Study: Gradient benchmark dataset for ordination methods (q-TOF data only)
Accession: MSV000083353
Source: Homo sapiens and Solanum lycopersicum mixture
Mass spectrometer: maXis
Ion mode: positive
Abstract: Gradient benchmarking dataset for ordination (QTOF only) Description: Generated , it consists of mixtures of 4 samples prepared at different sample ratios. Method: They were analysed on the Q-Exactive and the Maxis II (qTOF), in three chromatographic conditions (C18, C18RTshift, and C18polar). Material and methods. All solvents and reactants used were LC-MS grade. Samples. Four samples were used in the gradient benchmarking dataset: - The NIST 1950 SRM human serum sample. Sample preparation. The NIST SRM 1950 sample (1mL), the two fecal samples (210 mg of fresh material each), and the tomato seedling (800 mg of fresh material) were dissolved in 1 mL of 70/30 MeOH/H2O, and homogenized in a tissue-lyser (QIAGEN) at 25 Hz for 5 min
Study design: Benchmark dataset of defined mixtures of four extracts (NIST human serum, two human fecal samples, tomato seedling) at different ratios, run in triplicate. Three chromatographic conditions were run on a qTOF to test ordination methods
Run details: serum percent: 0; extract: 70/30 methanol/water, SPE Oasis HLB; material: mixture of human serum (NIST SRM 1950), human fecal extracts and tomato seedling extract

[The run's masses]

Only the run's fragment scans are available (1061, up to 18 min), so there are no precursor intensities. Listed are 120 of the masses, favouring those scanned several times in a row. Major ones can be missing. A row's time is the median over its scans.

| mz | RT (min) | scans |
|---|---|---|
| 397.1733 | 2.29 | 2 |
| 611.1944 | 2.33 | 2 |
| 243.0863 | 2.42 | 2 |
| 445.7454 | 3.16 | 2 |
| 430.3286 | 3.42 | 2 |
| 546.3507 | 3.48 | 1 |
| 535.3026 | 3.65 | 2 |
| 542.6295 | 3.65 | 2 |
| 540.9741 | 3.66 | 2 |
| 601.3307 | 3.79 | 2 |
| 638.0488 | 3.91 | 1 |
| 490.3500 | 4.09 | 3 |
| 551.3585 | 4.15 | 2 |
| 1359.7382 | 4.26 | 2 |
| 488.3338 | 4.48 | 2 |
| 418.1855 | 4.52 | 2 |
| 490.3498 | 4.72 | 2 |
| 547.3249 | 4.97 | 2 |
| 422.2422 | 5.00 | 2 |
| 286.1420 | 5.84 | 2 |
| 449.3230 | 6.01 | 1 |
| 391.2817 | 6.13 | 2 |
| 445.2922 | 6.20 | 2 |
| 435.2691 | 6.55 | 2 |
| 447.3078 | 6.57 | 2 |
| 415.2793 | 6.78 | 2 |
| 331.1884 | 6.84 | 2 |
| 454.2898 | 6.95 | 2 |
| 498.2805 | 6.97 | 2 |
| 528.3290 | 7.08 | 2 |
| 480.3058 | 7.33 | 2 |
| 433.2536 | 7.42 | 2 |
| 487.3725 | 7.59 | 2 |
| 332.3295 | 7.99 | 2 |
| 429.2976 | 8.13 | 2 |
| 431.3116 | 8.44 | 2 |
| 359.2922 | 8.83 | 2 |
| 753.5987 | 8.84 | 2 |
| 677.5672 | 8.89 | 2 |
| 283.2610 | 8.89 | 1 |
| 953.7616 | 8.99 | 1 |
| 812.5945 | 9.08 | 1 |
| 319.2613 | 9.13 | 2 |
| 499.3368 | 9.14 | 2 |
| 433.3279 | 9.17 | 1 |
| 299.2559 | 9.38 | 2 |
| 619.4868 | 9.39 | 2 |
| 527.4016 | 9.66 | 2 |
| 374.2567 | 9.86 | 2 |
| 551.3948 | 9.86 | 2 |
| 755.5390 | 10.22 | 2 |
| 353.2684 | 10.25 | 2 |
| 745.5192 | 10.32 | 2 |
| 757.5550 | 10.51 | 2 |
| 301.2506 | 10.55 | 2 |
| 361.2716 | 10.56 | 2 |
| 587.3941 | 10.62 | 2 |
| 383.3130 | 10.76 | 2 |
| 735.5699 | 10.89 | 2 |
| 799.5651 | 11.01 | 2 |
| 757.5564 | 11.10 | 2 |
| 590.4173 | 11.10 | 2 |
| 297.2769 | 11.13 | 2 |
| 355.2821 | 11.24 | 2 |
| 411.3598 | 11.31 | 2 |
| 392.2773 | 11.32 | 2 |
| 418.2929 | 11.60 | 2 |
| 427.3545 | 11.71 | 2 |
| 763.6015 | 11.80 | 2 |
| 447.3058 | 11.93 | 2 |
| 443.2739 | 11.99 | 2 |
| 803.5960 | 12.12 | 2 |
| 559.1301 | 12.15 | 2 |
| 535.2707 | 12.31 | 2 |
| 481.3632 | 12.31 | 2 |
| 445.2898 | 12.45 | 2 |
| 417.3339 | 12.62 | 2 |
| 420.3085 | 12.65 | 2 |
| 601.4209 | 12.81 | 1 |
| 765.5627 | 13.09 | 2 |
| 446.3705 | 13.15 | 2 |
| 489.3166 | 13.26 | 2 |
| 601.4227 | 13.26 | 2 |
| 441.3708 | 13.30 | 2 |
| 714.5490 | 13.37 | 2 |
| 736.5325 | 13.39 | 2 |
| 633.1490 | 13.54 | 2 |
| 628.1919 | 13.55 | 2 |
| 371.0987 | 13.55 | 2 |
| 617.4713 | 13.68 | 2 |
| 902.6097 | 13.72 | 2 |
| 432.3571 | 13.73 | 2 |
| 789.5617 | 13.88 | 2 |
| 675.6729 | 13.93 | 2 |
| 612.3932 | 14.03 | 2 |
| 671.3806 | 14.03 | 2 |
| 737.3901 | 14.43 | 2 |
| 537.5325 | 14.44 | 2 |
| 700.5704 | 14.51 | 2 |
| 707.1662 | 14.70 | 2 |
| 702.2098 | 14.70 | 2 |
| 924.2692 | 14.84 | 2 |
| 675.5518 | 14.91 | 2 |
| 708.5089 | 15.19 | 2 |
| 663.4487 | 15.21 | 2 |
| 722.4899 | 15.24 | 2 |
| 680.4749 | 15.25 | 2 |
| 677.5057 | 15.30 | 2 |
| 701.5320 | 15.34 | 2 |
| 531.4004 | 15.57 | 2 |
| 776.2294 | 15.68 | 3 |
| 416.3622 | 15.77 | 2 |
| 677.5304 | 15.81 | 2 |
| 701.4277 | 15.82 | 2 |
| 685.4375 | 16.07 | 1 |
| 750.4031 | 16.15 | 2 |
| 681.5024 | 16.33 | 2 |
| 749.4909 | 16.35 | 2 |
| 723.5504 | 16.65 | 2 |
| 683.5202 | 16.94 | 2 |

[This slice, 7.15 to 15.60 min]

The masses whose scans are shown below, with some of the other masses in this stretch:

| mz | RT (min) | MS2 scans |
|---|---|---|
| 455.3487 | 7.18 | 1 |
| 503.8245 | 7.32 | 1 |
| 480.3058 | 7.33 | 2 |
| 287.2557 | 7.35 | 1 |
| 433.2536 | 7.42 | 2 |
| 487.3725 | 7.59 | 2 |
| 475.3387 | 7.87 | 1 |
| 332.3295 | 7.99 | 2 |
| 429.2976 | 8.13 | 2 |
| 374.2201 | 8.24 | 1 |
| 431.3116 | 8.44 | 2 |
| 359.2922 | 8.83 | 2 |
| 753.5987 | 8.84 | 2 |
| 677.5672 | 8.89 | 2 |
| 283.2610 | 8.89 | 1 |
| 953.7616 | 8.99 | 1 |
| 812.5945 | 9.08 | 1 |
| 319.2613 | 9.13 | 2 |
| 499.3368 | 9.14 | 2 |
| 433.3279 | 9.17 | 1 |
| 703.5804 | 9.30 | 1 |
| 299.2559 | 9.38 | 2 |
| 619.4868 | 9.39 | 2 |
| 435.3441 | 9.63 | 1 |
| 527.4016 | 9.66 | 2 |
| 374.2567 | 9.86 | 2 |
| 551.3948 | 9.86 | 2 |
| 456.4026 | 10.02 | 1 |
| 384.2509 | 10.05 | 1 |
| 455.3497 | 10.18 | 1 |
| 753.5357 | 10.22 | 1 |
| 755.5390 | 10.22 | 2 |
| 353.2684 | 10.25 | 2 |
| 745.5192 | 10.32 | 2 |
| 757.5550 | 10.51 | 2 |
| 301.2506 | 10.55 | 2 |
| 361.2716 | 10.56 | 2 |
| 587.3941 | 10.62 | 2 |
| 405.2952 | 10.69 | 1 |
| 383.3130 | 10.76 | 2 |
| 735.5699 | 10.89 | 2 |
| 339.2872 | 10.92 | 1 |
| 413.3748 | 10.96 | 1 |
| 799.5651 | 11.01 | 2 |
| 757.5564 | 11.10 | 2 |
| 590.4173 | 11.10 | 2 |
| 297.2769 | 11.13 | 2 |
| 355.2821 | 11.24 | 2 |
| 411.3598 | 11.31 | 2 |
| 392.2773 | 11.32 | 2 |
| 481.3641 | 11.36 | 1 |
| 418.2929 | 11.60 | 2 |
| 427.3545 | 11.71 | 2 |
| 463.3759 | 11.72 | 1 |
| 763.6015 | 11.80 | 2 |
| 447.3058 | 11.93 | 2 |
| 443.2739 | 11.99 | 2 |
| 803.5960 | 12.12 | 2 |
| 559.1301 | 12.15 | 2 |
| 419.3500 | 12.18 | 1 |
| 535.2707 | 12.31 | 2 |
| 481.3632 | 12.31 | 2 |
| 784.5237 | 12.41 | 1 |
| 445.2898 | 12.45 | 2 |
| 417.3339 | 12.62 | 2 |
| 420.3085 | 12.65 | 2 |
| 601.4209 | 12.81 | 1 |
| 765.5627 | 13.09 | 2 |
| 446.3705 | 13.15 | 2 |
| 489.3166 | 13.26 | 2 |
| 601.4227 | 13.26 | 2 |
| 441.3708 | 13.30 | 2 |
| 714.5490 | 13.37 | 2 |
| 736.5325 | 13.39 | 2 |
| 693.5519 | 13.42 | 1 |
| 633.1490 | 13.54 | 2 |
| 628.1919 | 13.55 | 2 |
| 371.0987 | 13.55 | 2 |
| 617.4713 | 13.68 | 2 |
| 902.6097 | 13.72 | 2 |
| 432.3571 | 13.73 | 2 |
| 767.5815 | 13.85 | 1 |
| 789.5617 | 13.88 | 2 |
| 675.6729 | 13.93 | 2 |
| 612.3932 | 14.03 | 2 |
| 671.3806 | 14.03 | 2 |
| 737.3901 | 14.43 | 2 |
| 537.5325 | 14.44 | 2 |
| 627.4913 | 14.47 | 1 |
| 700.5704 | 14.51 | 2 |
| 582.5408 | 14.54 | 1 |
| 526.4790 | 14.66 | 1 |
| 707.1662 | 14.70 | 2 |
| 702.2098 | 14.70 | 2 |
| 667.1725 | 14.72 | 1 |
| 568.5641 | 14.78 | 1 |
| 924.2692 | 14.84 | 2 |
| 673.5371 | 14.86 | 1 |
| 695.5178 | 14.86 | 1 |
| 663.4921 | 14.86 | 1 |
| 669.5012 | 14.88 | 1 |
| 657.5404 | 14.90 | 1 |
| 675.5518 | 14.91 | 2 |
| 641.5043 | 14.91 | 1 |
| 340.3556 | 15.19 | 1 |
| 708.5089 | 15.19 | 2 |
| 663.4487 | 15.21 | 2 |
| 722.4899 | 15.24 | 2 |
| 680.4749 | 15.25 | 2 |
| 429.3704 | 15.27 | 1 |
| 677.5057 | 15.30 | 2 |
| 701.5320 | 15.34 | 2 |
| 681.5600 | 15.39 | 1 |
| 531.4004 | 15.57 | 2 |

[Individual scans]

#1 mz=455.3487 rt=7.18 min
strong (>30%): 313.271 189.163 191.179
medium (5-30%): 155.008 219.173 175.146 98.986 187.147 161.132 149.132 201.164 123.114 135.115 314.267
Ion formula C30H47O3+; adduct and structure open.
Annotated peaks:
  m/z 313.271 C19H37O3+
  m/z 219.173 C15H23O+
  m/z 201.164 C15H21+
  m/z 191.179 C14H23+
  m/z 189.163 C14H21+
  m/z 187.147 C14H19+
  m/z 161.132 C12H17+
  m/z 149.132 C11H17+
Chance of each structure:
  Triptotriterpenic acid A, CC1(C(=O)O)CC(O)C2(C)CCC3(C)C(=CCC4C5(C)CCC(O)C(C)(C)C5CCC43C)C2C1 as [M+H-H2O]+, p=8%
  Abruslactone A, CC12CC(OC1=O)C1(C)CCC3(C)C(=CCC4C5(C)CCC(O)C(C)(C)C5CCC43C)C1C2 as [M+H]+, p=3%
  something else, p=89%

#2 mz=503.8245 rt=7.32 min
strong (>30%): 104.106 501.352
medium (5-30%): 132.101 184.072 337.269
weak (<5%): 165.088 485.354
Fragments with one fitting formula: 132.101 C6H14NO2+, 104.106 C5H14NO+.

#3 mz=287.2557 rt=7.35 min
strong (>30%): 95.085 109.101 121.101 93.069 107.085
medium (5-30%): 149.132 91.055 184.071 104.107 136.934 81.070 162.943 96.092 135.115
C17H35O3+; most likely C17H34O3 as [M+H]+. No structure assigned.
Annotated peaks:
  m/z 149.132 C11H17+
  m/z 135.115 C10H15+
  m/z 121.101 C9H13+
  m/z 109.101 C8H13+
  m/z 107.085 C8H11+
  m/z 95.085 C7H11+
  m/z 93.069 C7H9+
  m/z 91.055 C7H7+
  m/z 81.070 C6H9+

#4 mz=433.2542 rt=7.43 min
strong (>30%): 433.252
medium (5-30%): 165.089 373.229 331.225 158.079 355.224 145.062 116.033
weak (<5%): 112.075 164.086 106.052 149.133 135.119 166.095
Best ion formula, uncertain: C23H38NaO6+. This scan alone may not settle the call.

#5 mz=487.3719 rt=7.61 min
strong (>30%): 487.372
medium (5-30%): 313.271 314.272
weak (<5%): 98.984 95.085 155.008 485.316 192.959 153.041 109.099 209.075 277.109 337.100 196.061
C29H52NaO4+; most likely C29H52O4 as [M+Na]+. No structure assigned. Another ion of the same compound would help confirm this.
Annotated peaks:
  m/z 487.372 precursor
  m/z 313.271 C19H37O3+
  m/z 95.085 C7H11+

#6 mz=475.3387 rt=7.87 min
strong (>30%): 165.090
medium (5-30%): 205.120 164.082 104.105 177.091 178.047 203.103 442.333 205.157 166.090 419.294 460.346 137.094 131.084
Ion formula C29H47O5+; adduct and structure open.
Annotated peaks:
  m/z 177.091 C11H13O2+
  m/z 165.090 C10H13O2+
  m/z 164.082 C10H12O2+•
  m/z 131.084 C10H11+

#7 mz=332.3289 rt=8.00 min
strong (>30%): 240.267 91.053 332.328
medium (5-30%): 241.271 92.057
[M]+ of C23H42N; a weak lead is dodecyl-[(4-ethylphenyl)methyl]-dimethylazanium, CCCCCCCCCCCC[N+](C)(C)Cc1ccc(CC)cc1 or something close to it. This scan alone may not settle the call.
Annotated peaks:
  m/z 332.328 precursor
  m/z 240.267 C16H34N+ (loss of C7H8)

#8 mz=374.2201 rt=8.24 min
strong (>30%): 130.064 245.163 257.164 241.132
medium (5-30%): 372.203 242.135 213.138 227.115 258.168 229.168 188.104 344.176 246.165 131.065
C24H28N3O+; most likely C24H27N3O as [M+H]+. No structure assigned.
Annotated peaks:
  m/z 257.164 C16H21N2O+
  m/z 245.163 C15H21N2O+
  m/z 241.132 C15H17N2O+
  m/z 229.168 C15H21N2+
  m/z 213.138 C14H17N2+
  m/z 130.064 C9H8N+

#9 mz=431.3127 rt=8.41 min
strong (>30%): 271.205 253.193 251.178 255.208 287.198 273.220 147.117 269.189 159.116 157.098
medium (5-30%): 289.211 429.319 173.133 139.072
C27H43O4+; most likely C27H42O4 as [M+H]+. No structure assigned.
Annotated peaks:
  m/z 273.220 C19H29O+
  m/z 271.205 C19H27O+
  m/z 269.189 C19H25O+
  m/z 253.193 C19H25+
  m/z 159.116 C12H15+
  m/z 147.117 C11H15+

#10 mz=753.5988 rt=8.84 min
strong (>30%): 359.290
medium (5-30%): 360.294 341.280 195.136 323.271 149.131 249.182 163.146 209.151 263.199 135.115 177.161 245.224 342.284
Best ion formula, uncertain: C48H81O6+. Another ion of the same compound would help confirm this. Some main peaks are unassigned, so the spectrum may be mixed.

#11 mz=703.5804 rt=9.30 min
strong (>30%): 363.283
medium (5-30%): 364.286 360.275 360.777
Ion formula C42H80NaO6+; adduct and structure open. Another ion of the same compound would help confirm this. Some main peaks are unassigned, so the spectrum may be mixed.

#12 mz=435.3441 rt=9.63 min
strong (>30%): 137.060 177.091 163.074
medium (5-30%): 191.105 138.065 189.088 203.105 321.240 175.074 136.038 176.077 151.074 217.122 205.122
C27H47O4+; most likely C27H46O4 as [M+H]+. No structure assigned.
Annotated peaks:
  m/z 321.240 C20H33O3+
  m/z 217.122 C14H17O2+
  m/z 205.122 C13H17O2+
  m/z 203.105 C13H15O2+
  m/z 191.105 C12H15O2+
  m/z 177.091 C11H13O2+
  m/z 175.074 C11H11O2+
  m/z 163.074 C10H11O2+
  m/z 151.074 C9H11O2+
  m/z 137.060 C8H9O2+

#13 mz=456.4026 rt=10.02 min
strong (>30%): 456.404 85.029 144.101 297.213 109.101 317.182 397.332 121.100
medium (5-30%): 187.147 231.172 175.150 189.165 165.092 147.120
CAR 20:0, C27H53NO4, [M+H]+; acylcarnitine by its class-specific fragments.
Annotated peaks:
  m/z 456.404 precursor
  m/z 231.172 C16H23O+
  m/z 187.147 C14H19+
  m/z 144.101 C7H14NO2+
  m/z 121.100 C9H13+
  m/z 109.101 C8H13+
  m/z 85.029 C4H5O2+

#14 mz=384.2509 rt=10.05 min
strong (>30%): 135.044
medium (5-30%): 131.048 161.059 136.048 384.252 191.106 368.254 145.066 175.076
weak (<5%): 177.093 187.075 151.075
Ion formula C24H34NO3+; adduct and structure open. Likely class: Benzodioxoles.
Annotated peaks:
  m/z 384.252 precursor
  m/z 191.106 C12H15O2+
  m/z 187.075 C12H11O2+
  m/z 161.059 C10H9O2+
  m/z 151.075 C9H11O2+
  m/z 135.044 C8H7O2+
  m/z 131.048 C9H7O+

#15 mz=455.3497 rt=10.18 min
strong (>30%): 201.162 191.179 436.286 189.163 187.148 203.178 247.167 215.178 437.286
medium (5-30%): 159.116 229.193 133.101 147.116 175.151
Ion formula C30H47O3+; adduct and structure open. Likely class: Prenol lipids.
Annotated peaks:
  m/z 215.178 C16H23+
  m/z 203.178 C15H23+
  m/z 201.162 C15H21+
  m/z 191.179 C14H23+
  m/z 189.163 C14H21+
  m/z 187.148 C14H19+
  m/z 159.116 C12H15+
  m/z 147.116 C11H15+
  m/z 133.101 C10H13+

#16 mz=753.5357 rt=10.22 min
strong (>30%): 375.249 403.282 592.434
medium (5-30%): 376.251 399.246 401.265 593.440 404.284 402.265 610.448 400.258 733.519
Ranked ion formulas (unconfirmed): C38H78N2O10P+, score 0.10.

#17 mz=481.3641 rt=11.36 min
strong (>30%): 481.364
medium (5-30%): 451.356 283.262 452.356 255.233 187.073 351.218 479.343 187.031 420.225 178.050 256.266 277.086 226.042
Neutral losses: CH2O to 451.356.

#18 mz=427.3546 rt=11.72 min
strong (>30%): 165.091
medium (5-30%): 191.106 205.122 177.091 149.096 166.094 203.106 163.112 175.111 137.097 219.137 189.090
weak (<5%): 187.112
Ion formula C29H47O2+; adduct and structure open. Likely class: Prenol lipids.
Annotated peaks:
  m/z 219.137 C14H19O2+
  m/z 205.122 C13H17O2+
  m/z 203.106 C13H15O2+
  m/z 191.106 C12H15O2+
  m/z 189.090 C12H13O2+
  m/z 187.112 C13H15O+
  m/z 177.091 C11H13O2+
  m/z 175.111 C12H15O+
  m/z 165.091 C10H13O2+
  m/z 163.112 C11H15O+
  m/z 149.096 C10H13O+
Chance of each structure for C29H46O2 [M+H]+:
  CC(C)=CCCC(C)=CCCC(C)CCCC1(C)CCc2c(C)c(O)c(C)c(C)c2O1, p=46%
  something else, p=54%

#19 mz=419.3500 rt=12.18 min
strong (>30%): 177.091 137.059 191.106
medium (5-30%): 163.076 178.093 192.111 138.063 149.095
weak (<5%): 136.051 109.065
Ion formula C27H47O3+; adduct and structure open. Likely class: Prenol lipids.
Annotated peaks:
  m/z 191.106 C12H15O2+
  m/z 177.091 C11H13O2+
  m/z 163.076 C10H11O2+
  m/z 149.095 C10H13O+
  m/z 137.059 C8H9O2+
  m/z 109.065 C7H9O+

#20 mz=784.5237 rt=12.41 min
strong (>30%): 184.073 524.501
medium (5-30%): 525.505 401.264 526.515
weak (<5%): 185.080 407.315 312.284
C39H79NO12P+; most likely C39H78NO12P as [M+H]+. No structure assigned. Likely class: Sphingolipids.
Annotated peaks:
  m/z 526.515 C33H68NO3+
  m/z 524.501 C33H66NO3+
  m/z 407.315 C25H43O4+
  m/z 401.264 C18H42O7P+
  m/z 185.080 C9H13O4+
  m/z 184.073 C5H15NO4P+

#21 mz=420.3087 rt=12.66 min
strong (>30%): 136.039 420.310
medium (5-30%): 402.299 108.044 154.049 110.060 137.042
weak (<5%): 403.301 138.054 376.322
Ion formula C25H42NO4+; adduct and structure open. Likely class: Benzene and substituted derivatives.
Annotated peaks:
  m/z 420.310 precursor
  m/z 402.299 C25H40NO3+ (loss of H2O)
  m/z 154.049 C7H8NO3+
  m/z 138.054 C7H8NO2+
  m/z 136.039 C7H6NO2+
  m/z 110.060 C6H8NO+
  m/z 108.044 C6H6NO+

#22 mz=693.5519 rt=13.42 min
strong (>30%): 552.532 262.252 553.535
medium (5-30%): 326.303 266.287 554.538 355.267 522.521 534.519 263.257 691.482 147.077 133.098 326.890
Best ion formula, uncertain: C37H78N2O7P+.
Annotated peaks:
  m/z 552.532 C35H70NO3+
  m/z 522.521 C34H68NO2+
  m/z 326.303 C20H40NO2+
  m/z 262.252 C18H32N+

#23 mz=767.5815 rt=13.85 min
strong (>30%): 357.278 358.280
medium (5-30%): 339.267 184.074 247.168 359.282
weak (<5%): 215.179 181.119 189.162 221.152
Best ion formula, uncertain: C48H79O7+. Likely class: Steroids and steroid derivatives. This scan alone may not settle the call.
Annotated peaks:
  m/z 357.278 C24H37O2+
  m/z 339.267 C24H35O+
  m/z 247.168 C16H23O2+
  m/z 221.152 C14H21O2+
  m/z 215.179 C16H23+

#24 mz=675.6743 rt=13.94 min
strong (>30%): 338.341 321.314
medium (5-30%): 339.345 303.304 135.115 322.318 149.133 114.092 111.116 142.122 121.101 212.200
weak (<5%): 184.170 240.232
Ion formula C44H87N2O2+; adduct and structure open. Likely class: Fatty Acyls.
Annotated peaks:
  m/z 338.341 C22H44NO+
  m/z 321.314 C22H41O+
  m/z 303.304 C22H39+
  m/z 240.232 C15H30NO+
  m/z 212.200 C13H26NO+
  m/z 142.122 C8H16NO+
  m/z 121.101 C9H13+
  m/z 114.092 C6H12NO+
  m/z 111.116 C8H15+

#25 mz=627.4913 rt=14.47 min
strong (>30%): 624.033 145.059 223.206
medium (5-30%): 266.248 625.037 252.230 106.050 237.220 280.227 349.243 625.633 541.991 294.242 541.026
Fragments with one fitting formula: 106.050 C3H8NO3+.

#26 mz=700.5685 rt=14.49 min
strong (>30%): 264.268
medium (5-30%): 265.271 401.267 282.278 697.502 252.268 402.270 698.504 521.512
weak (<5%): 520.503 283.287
Level 3: HexCer 18:1;O2/16:0 | C40H77NO8 | [M+H]+.
Annotated peaks:
  m/z 282.278 C18H36NO+
  m/z 264.268 C18H34N+
  m/z 252.268 C17H34N+

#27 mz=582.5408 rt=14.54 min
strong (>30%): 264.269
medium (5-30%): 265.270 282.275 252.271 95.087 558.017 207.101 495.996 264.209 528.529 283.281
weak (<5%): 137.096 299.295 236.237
Ranked ion formulas (unconfirmed): C36H72NO4+, score 0.22. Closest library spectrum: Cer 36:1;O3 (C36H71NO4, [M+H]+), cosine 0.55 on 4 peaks; too weak to name it.

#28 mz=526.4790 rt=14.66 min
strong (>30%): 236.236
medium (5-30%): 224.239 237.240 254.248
Best ion formula, uncertain: C32H64NO4+. This scan alone may not settle the call.
Annotated peaks:
  m/z 254.248 C16H32NO+
  m/z 236.236 C16H30N+

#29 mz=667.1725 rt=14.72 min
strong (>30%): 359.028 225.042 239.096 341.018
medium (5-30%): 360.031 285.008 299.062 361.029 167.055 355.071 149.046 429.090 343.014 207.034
Reads as siloxane background ion.

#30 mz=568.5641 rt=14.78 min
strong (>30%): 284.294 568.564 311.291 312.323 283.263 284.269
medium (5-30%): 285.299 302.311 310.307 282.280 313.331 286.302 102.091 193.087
Fragments with one fitting formula: 102.091 C5H12NO+.

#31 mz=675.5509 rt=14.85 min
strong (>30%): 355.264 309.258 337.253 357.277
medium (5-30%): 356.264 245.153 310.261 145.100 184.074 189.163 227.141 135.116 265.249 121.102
Best ion formula, uncertain: C42H75O6+. This scan alone may not settle the call.

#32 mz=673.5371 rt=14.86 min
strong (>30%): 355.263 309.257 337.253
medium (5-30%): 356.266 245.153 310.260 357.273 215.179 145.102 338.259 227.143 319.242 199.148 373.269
Best ion formula, uncertain: C42H73O6+. The call may need more than this one scan.
Annotated peaks:
  m/z 355.263 C24H35O2+
  m/z 319.242 C24H31+
  m/z 309.257 C23H33+
  m/z 245.153 C16H21O2+
  m/z 215.179 C16H23+

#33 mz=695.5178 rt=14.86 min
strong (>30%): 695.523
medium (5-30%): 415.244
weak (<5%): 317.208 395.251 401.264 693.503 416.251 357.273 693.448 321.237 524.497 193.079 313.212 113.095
C42H72NaO6+; most likely C42H72O6 as [M+Na]+. No structure assigned. Another ion of the same compound would help confirm this.
Annotated peaks:
  m/z 695.523 precursor
  m/z 416.251 C23H37NaO5+•
  m/z 415.244 C23H36NaO5+
  m/z 401.264 C23H38NaO4+
  m/z 357.273 C22H38NaO2+
  m/z 321.237 C18H34NaO3+
  m/z 317.208 C18H30NaO3+
  m/z 313.212 C19H30NaO2+
  m/z 113.095 C7H13O+

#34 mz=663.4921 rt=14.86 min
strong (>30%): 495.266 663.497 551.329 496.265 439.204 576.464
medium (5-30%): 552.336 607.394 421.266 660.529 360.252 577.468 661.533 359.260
Best ion formula, uncertain: C41H68NaO5+. Some main peaks are unassigned, so the spectrum may be mixed.

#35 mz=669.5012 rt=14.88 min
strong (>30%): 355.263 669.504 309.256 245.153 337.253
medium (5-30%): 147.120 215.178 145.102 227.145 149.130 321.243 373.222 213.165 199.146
Best ion formula, uncertain: C40H70NaO6+. Likely class: Steroids and steroid derivatives.
Annotated peaks:
  m/z 669.504 precursor
  m/z 355.263 C24H35O2+
  m/z 309.256 C23H33+
  m/z 245.153 C16H21O2+
  m/z 215.178 C16H23+
  m/z 199.146 C15H19+

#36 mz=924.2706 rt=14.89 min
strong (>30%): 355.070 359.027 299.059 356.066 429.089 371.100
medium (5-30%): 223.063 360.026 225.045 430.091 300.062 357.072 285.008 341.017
Reads as siloxane background ion.

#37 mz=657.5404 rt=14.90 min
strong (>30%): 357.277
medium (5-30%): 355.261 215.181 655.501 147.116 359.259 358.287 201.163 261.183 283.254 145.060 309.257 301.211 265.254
C42H73O5+; most likely C42H72O5 as [M+H]+. No structure assigned. Likely class: Steroids and steroid derivatives.
Annotated peaks:
  m/z 357.277 C24H37O2+
  m/z 355.261 C24H35O2+
  m/z 309.257 C23H33+
  m/z 261.183 C17H25O2+
  m/z 201.163 C15H21+
  m/z 147.116 C11H15+
Chance of each structure for C42H72O5 [M+H]+:
  CCCCCCCCC=CCCCCCCCC(=O)OC1CCC2(C)C(CCC3C2CC(O)C2(C)C(C(C)CCC(=O)O)CCC32)C1, p=17%
  CCCCCCCCC=CCCCCCCCC(=O)OC1CCC2(C)C(C1)CC(O)C1C2CCC2(C)C(C(C)CCC(=O)O)CCC12 (in silico), p=12%
  CCCCCCCCC=CCCCCCCCC(=O)OC1CC2CC(O)CCC2(C)C2CCC3(C)C(C(C)CCC(=O)O)CCC3C12, p=11%
  something else, p=60%

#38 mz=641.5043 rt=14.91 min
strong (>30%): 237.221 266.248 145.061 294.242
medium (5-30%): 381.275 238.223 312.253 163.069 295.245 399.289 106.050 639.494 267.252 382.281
C36H69N2O7+; most likely C36H68N2O7 as [M+H]+. No structure assigned. This scan alone may not settle the call.
Annotated peaks:
  m/z 312.253 C18H34NO3+
  m/z 294.242 C18H32NO2+
  m/z 266.248 C17H32NO+
  m/z 237.221 C16H29O+
  m/z 145.061 C5H9N2O3+
Chance of each structure for C36H68N2O7 [M+H]+:
  CC(C)CCCCCCCCCCCC(=O)OC(CCCCCCCCCCC(C)C)CC(=O)NCC(=O)NC(CO)C(=O)O, p=8%
  Topostin D (D640), CCCCCCCCCCCCCC(CC(=O)NCC(=O)NC(CO)C(=O)O)OC(=O)CCCCCCCCCCCC(C)C, p=7%
  NAGlySer 15:0/16:0, CCCCCCCCCCCCCCC(=O)OC(CCCCCCCC)CCCCCCC(=O)NCC(=O)NC(CO)C(=O)O, p=4%
  something else, p=81%

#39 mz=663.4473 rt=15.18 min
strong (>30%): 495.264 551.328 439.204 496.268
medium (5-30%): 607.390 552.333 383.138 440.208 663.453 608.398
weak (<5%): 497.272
[M+H]+, C42H63O4P, CC(C)(C)c1ccc(OP(=O)(Oc2ccc(C(C)(C)C)cc2C(C)(C)C)Oc2ccc(C(C)(C)C)cc2C(C)(C)C)c(C(C)(C)C)c1, Tris(2,4-di-tert-butylphenyl)phosphate [level 2]. Class: Organic acids and derivatives / Organic phosphoric acids and derivatives.
Annotated peaks:
  m/z 663.453 precursor
  m/z 607.390 C38H56O4P+ (loss of C4H8)
  m/z 551.328 C34H48O4P+
  m/z 495.264 C30H40O4P+
  m/z 383.138 C22H24O4P+

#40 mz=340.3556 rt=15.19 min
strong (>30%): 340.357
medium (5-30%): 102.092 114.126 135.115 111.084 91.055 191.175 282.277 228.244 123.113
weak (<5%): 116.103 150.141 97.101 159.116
Best ion formula, uncertain: C22H46NO+. This scan alone may not settle the call.

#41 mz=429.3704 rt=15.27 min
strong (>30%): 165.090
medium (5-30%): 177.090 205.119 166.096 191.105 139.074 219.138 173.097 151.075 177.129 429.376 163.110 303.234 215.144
Ion formula C29H49O2+; adduct and structure open. Likely class: Prenol lipids. This scan alone may not settle the call.
Annotated peaks:
  m/z 219.138 C14H19O2+
  m/z 177.090 C11H13O2+
  m/z 165.090 C10H13O2+
  m/z 151.075 C9H11O2+
  m/z 139.074 C8H11O2+

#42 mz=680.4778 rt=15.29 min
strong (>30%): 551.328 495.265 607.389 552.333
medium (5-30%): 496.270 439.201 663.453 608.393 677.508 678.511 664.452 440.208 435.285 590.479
Comes out with scan 39, and the two masses fit one molecule, C42H63O4P, as [M+H]+ there and [M+NH4]+ here. [M+NH4]+ of C42H63O4P, probably Tris(2,4-di-tert-butylphenyl)phosphate, CC(C)(C)c1ccc(OP(=O)(Oc2ccc(C(C)(C)C)cc2C(C)(C)C)Oc2ccc(C(C)(C)C)cc2C(C)(C)C)c(C(C)(C)C)c1. Likely class: Organic phosphoric acids and derivatives.
Annotated peaks:
  m/z 663.453 C42H64O4P+ (loss of NH3)
  m/z 607.389 C38H56O4P+ (loss of C4H11N)
  m/z 551.328 C34H48O4P+
  m/z 495.265 C30H40O4P+
  m/z 439.201 C26H32O4P+
Chance of each structure for C42H63O4P [M+NH4]+:
  Tris(2,4-di-tert-butylphenyl)phosphate, CC(C)(C)c1ccc(OP(=O)(Oc2ccc(C(C)(C)C)cc2C(C)(C)C)Oc2ccc(C(C)(C)C)cc2C(C)(C)C)c(C(C)(C)C)c1, p=79%
  something else, p=21%

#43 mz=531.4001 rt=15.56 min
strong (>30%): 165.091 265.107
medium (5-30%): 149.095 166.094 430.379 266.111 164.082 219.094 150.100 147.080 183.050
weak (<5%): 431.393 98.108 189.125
[M+H]+ of C33H54O5. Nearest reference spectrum vitamin e succinate, Cc1c(C)c2c(c(C)c1OC(=O)CCC(=O)O)CCC(C)(CCCC(C)CCCC(C)CCCC(C)C)O2; the fit is partial, so an isomer is as likely. The spectrum does not place double bonds or branches.
Annotated peaks:
  m/z 430.379 C29H50O2+•
  m/z 265.107 C14H17O5+
  m/z 165.091 C10H13O2+
  m/z 149.095 C10H13O+
  m/z 147.080 C10H11O+

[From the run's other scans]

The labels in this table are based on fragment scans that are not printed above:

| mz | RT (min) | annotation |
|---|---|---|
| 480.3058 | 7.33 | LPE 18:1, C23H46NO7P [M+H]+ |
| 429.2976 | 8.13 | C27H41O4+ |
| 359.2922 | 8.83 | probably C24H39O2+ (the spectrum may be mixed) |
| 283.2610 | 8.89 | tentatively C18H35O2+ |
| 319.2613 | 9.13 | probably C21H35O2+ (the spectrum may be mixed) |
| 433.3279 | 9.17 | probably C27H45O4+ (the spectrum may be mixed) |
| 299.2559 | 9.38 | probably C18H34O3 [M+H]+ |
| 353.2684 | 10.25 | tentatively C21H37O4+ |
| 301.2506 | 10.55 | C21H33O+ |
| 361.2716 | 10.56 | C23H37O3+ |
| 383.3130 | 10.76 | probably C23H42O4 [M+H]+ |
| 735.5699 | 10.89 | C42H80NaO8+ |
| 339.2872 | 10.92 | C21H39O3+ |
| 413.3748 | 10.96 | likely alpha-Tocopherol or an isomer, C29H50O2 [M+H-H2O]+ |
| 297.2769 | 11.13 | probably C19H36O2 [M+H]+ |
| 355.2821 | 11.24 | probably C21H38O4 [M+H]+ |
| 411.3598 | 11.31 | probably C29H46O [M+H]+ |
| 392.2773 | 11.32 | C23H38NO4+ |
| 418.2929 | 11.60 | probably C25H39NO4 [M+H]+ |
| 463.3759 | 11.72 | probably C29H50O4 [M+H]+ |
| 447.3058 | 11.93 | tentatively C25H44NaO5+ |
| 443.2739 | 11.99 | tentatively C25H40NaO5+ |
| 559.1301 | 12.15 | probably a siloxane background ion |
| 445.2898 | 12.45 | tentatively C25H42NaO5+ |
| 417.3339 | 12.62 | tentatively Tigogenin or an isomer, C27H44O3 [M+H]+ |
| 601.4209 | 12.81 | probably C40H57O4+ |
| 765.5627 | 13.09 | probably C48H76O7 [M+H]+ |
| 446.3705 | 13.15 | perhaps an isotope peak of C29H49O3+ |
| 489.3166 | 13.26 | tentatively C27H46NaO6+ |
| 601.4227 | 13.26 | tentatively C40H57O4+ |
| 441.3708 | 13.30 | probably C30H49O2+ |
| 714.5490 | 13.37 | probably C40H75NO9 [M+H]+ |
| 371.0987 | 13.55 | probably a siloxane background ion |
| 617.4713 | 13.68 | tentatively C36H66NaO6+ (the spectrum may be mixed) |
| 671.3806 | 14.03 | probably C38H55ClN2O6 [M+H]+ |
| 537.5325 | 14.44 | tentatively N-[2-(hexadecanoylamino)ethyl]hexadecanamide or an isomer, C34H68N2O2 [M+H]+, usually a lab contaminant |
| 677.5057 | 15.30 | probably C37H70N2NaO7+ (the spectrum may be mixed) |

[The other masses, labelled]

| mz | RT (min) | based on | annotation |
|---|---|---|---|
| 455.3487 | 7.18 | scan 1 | C30H47O3+ |
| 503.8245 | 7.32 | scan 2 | not assigned |
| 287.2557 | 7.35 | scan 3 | probably C17H34O3 [M+H]+ |
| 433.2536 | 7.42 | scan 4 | tentatively C23H38NaO6+ |
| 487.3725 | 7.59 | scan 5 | probably C29H52O4 [M+Na]+ |
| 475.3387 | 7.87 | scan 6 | C29H47O5+ |
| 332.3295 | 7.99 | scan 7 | tentatively dodecyl-[(4-ethylphenyl)methyl]-dimethylazanium or an isomer, C23H42N [M]+, usually a lab contaminant |
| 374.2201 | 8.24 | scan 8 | probably C24H27N3O [M+H]+ |
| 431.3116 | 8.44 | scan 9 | probably C27H42O4 [M+H]+ |
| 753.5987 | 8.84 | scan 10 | tentatively C48H81O6+ (the spectrum may be mixed) |
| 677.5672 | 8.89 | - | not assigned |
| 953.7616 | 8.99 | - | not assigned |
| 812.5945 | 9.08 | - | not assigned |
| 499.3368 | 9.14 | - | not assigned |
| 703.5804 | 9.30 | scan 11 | probably C42H80NaO6+ (the spectrum may be mixed) |
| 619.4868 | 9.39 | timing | probably [2M+Na]+ of the molecule that gives 299.2559 (C18H34O3) |
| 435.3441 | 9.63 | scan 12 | probably C27H46O4 [M+H]+ |
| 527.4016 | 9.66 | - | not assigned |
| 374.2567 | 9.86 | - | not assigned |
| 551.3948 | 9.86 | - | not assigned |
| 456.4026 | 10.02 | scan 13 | CAR 20:0, C27H53NO4 [M+H]+ |
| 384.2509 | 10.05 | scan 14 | C24H34NO3+ |
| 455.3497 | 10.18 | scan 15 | C30H47O3+ |
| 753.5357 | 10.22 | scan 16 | not assigned |
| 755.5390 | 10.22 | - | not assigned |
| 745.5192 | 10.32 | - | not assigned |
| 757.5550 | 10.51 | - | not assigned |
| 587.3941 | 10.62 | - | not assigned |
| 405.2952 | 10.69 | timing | probably [M+Na]+ of the molecule that gives 383.3130 (C23H42O4) |
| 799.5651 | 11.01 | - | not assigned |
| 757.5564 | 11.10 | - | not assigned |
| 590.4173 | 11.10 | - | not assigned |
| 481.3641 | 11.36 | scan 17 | not assigned |
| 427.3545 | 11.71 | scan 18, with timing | probably [M+H-2H2O]+ of the molecule that gives 463.3759 (C29H50O4) |
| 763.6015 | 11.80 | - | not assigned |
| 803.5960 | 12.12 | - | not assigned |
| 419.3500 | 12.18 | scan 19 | C27H47O3+ |
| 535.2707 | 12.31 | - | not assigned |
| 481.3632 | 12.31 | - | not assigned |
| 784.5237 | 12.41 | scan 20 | probably C39H78NO12P [M+H]+ |
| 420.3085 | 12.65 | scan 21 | C25H42NO4+ |
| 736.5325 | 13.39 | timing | probably [M+Na]+ of the molecule that gives 714.5490 (C40H75NO9) |
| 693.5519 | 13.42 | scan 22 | tentatively C37H78N2O7P+ |
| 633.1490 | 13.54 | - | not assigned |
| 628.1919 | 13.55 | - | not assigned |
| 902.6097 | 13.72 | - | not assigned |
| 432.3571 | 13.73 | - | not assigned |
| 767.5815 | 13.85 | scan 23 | tentatively C48H79O7+ |
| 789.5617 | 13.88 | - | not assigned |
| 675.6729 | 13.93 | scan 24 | C44H87N2O2+ |
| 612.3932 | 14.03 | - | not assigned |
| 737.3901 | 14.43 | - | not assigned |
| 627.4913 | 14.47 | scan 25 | not assigned |
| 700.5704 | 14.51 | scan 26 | HexCer 18:1;O2/16:0, C40H77NO8 [M+H]+ |
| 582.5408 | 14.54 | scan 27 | not assigned |
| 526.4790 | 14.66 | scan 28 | tentatively C32H64NO4+ |
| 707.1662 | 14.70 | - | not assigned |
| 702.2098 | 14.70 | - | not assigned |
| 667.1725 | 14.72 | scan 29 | probably a siloxane background ion |
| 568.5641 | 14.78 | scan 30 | not assigned |
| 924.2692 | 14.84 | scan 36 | probably a siloxane background ion |
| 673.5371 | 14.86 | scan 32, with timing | probably [M+H]+ of the molecule that gives 695.5178 (C42H72O6) |
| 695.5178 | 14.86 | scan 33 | probably C42H72O6 [M+Na]+ |
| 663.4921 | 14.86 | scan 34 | tentatively C41H68NaO5+ (the spectrum may be mixed) |
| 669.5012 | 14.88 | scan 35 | tentatively C40H70NaO6+ |
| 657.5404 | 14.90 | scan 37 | probably C42H72O5 [M+H]+ |
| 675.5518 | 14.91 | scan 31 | tentatively C42H75O6+ |
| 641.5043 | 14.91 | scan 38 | probably C36H68N2O7 [M+H]+ |
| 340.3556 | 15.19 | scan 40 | tentatively C22H46NO+ |
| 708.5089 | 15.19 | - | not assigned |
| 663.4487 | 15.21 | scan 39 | putatively Tris(2,4-di-tert-butylphenyl)phosphate, C42H63O4P [M+H]+, usually a lab contaminant |
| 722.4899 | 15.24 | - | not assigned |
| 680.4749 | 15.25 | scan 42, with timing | probably [M+NH4]+ of the molecule that gives 663.4487 (putatively Tris(2,4-di-tert-butylphenyl)phosphate), usually a lab contaminant |
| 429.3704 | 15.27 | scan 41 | probably C29H49O2+ |
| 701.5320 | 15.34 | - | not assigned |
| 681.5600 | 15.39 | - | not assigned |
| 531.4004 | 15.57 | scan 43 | tentatively vitamin e succinate or an isomer, C33H54O5 [M+H]+ |

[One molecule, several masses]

- At 9.38 min, 2 masses probably come from one molecule, C18H34O3: 299.2559 [M+H]+ and 619.4868 [2M+Na]+.
- At 10.76 min, 2 masses probably come from one molecule, C23H42O4: 383.3130 [M+H]+ and 405.2952 [M+Na]+.
- At 11.72 min, 2 masses probably come from one molecule, C29H50O4: 463.3759 [M+H]+ and 427.3545 [M+H-2H2O]+.
- At 13.37 min, 2 masses probably come from one molecule, C40H75NO9: 714.5490 [M+H]+ and 736.5325 [M+Na]+.
- At 14.86 min, 2 masses probably come from one molecule, C42H72O6: 695.5178 [M+Na]+ and 673.5371 [M+H]+.
- At 15.21 min, 2 masses probably come from one molecule, putatively Tris(2,4-di-tert-butylphenyl)phosphate (C42H63O4P), usually a lab contaminant: 663.4487 [M+H]+ and 680.4749 [M+NH4]+.